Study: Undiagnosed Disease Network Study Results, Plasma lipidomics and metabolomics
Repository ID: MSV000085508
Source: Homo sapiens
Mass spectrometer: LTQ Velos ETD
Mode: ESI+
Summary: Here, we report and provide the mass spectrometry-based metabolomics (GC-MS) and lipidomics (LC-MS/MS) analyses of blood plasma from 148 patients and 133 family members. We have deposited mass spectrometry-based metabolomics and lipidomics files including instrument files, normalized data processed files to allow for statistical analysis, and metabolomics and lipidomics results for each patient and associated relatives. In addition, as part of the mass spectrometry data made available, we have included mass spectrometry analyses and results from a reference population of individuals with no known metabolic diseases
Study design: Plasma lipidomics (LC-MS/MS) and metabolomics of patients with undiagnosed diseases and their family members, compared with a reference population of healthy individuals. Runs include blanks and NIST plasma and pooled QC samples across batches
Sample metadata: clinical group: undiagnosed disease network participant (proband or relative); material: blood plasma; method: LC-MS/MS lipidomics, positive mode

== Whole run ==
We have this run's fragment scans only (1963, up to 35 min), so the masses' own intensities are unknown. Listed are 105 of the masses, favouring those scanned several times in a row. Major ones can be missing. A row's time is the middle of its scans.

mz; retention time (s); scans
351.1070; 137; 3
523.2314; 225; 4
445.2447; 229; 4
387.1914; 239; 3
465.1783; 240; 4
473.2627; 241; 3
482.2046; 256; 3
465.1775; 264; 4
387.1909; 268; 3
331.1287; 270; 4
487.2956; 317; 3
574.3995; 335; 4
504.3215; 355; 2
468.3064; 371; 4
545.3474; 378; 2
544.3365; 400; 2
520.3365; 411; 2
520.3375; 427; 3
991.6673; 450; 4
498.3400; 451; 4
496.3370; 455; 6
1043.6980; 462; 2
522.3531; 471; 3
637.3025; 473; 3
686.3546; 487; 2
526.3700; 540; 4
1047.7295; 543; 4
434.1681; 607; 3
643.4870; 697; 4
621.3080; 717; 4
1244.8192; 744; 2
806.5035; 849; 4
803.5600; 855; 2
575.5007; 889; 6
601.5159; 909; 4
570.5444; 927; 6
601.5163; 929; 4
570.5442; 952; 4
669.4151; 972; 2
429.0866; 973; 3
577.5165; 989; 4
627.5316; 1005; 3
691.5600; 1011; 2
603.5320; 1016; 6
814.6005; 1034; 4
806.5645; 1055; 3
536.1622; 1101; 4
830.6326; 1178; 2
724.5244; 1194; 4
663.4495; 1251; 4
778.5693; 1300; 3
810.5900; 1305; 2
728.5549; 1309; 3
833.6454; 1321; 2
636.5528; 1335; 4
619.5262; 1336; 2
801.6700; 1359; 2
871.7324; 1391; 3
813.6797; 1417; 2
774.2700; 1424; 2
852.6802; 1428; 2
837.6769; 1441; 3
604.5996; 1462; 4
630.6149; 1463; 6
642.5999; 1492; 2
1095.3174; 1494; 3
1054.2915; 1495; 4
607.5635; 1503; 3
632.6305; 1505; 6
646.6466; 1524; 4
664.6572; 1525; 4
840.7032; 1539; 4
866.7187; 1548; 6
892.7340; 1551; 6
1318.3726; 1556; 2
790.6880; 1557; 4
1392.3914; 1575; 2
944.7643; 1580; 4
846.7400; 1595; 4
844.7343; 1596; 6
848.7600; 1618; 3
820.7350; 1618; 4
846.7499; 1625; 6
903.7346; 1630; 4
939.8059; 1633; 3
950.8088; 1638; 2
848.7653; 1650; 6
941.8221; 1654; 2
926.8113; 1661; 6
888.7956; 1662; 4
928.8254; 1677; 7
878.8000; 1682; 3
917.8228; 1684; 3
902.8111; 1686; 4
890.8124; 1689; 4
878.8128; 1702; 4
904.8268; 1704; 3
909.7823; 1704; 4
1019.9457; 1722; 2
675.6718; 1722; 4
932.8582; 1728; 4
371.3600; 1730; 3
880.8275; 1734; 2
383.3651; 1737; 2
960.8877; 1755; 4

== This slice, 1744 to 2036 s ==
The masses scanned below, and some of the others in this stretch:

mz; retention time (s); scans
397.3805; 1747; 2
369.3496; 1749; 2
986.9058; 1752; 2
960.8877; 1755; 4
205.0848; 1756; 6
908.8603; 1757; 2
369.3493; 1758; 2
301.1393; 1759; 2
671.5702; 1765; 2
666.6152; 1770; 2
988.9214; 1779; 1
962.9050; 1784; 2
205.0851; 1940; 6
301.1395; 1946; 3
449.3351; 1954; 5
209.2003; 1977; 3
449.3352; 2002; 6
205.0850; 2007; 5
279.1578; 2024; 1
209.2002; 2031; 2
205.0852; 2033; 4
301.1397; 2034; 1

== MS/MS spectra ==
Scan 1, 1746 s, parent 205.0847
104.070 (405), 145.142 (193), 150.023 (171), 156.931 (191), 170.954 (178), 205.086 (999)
Best ion formula, uncertain: C12H13O3+.

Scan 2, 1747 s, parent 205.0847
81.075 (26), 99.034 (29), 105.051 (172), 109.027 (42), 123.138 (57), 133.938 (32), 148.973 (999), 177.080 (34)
Best ion formula, uncertain: C12H13O3+. A better scan would help confirm this. Much of the strong signal is not assigned to this ion.

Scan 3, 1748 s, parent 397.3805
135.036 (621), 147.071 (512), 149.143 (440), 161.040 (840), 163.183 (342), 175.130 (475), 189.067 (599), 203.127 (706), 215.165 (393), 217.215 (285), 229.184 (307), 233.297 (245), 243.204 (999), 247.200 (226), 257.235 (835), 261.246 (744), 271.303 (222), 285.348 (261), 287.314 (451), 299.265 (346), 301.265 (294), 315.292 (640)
Best ion formula, uncertain: C29H49+. A better scan would help confirm this. Much of the strong signal is not assigned to this ion.

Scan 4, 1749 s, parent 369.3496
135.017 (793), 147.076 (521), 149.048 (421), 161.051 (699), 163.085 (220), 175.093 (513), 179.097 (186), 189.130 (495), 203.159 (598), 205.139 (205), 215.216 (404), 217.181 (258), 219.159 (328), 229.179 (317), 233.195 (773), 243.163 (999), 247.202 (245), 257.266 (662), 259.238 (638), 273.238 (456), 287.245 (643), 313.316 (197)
Composition C27H45+; not identified further. A better scan would help confirm this. Much of the strong signal is not assigned to this ion.

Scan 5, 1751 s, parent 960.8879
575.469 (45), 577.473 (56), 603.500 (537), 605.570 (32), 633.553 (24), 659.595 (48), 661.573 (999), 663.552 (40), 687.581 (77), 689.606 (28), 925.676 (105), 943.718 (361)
Best ion formula, uncertain: C61H118NO6+.

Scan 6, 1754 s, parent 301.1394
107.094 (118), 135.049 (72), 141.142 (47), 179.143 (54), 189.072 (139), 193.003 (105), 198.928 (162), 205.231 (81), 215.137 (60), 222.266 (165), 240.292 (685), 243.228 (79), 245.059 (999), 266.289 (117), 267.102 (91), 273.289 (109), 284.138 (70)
Best ion formula, uncertain: C16H22NaO4+. A better scan would help confirm this.

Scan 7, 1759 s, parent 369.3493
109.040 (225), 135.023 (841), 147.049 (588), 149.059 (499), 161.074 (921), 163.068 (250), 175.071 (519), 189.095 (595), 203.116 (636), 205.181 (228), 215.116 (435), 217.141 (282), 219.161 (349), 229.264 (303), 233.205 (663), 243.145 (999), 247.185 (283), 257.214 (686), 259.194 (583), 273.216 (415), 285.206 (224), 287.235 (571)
Composition C27H45+; not identified further. A better scan would help confirm this. Much of the strong signal is not assigned to this ion.

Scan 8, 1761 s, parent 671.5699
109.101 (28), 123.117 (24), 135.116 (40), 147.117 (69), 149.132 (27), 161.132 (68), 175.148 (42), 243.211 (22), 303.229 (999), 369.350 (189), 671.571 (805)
Tentatively the lipid CE 18:2 (C45H76O2, [M+Na]+).
Fragment ions: 135.116 C10H15+; 147.117 C11H15+; 161.132 C12H17+; 175.148 C13H19+; 303.229 C18H32NaO2+; 369.350 C27H45+; 671.571 C45H76NaO2+ precursor

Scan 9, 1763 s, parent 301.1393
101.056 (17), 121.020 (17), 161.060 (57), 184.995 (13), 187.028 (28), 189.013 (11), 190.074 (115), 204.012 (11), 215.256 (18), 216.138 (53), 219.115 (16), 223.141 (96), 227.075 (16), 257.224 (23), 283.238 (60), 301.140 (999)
Best ion formula, uncertain: C16H22NaO4+. A better scan would help confirm this.

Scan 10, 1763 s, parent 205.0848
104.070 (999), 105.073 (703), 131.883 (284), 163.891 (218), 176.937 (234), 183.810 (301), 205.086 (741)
Best ion formula, uncertain: C12H13O3+. A better scan would help confirm this.

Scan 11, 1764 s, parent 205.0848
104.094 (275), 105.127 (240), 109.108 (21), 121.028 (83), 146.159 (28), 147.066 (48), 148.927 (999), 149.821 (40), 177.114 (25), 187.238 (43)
Best ion formula, uncertain: C12H13O3+. A better scan would help confirm this. Much of the strong signal is not assigned to this ion.

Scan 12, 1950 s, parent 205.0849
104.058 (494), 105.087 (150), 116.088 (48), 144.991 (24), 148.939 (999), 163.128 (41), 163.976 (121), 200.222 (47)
Best ion formula, uncertain: C12H13O3+. A better scan would help confirm this. Much of the strong signal is not assigned to this ion.

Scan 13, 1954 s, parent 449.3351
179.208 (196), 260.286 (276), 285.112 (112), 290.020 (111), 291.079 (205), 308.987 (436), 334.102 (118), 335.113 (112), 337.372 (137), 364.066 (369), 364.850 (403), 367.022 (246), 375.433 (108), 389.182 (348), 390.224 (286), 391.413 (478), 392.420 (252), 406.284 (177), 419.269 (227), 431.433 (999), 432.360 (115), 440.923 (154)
Best ion formula, uncertain: C26H45N2O4+. A better scan would help confirm this. Much of the strong signal is not assigned to this ion.

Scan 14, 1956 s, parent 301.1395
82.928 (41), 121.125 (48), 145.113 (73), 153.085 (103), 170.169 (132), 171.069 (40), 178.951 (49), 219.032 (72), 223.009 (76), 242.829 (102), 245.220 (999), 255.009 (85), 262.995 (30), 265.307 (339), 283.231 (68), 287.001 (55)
Best ion formula, uncertain: C16H22NaO4+. A better scan would help confirm this.

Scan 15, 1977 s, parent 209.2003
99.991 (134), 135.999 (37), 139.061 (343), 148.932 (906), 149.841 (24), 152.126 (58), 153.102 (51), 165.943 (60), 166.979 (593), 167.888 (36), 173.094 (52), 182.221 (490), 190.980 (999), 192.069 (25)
No annotation.

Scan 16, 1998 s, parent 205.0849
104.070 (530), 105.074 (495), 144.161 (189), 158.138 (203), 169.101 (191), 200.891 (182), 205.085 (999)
Best ion formula, uncertain: C12H13O3+. A better scan would help confirm this.

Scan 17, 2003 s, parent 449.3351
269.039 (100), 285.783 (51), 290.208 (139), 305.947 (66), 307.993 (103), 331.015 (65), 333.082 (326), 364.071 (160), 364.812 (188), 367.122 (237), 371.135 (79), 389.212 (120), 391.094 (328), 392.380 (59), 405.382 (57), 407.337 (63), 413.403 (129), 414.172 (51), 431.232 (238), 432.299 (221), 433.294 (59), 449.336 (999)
Best ion formula, uncertain: C26H45N2O4+. A better scan would help confirm this. Much of the strong signal is not assigned to this ion.

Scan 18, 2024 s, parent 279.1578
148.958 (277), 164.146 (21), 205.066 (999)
Composition C16H23O4+; not identified further. A better scan would help confirm this. Much of the strong signal is not assigned to this ion.

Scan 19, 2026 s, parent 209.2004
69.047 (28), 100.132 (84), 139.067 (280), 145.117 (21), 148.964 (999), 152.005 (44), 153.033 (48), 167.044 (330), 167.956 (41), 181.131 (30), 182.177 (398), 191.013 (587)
Likely siloxane background ion. A better scan would help confirm this.

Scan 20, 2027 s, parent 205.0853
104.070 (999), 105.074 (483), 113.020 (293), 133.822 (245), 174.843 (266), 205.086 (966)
Best ion formula, uncertain: C12H13O3+. A better scan would help confirm this.

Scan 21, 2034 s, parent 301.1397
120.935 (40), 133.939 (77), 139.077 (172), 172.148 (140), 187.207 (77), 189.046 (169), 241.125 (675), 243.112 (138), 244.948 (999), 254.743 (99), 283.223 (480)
Best ion formula, uncertain: C16H22NaO4+. A better scan would help confirm this.

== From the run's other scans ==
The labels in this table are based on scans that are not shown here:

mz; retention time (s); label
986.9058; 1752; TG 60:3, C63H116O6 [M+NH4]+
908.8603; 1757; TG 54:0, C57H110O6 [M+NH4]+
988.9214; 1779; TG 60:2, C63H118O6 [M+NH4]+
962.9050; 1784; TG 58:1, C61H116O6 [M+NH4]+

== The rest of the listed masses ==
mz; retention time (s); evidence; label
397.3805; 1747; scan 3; tentatively C29H49+ (the spectrum may be mixed)
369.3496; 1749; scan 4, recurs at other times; probably C27H45+ (the spectrum may be mixed) (perhaps background, or a peak's tail)
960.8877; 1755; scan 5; tentatively C61H118NO6+
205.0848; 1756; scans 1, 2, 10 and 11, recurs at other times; tentatively C12H13O3+ (perhaps background, or a peak's tail)
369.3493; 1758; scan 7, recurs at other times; probably C27H45+ (the spectrum may be mixed) (perhaps background, or a peak's tail)
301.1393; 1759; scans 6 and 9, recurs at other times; tentatively C16H22NaO4+ (perhaps background, or a peak's tail)
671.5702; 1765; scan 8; tentatively CE 18:2, C45H76O2 [M+Na]+
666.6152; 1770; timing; probably [M+NH4]+ of the molecule that gives 671.5702 (tentatively CE 18:2)
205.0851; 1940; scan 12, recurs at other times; tentatively C12H13O3+ (the spectrum may be mixed) (perhaps background, or a peak's tail)
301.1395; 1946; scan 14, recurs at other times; tentatively C16H22NaO4+ (perhaps background, or a peak's tail)
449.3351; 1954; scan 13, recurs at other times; tentatively C26H45N2O4+ (the spectrum may be mixed) (perhaps background, or a peak's tail)
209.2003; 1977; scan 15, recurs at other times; unknown (perhaps background, or a peak's tail)
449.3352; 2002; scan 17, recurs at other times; tentatively C26H45N2O4+ (the spectrum may be mixed) (perhaps background, or a peak's tail)
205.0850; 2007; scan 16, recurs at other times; tentatively C12H13O3+ (perhaps background, or a peak's tail)
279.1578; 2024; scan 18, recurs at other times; probably C16H23O4+ (the spectrum may be mixed) (perhaps background, or a peak's tail)
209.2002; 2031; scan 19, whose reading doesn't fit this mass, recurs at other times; unknown (perhaps background, or a peak's tail)
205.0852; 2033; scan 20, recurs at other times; tentatively C12H13O3+ (perhaps background, or a peak's tail)
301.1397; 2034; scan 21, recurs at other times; tentatively C16H22NaO4+ (perhaps background, or a peak's tail)

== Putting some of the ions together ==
- At 1765 s, 2 masses probably come from one molecule, tentatively CE 18:2 (C45H76O2): 671.5702 [M+Na]+ and 666.6152 [M+NH4]+.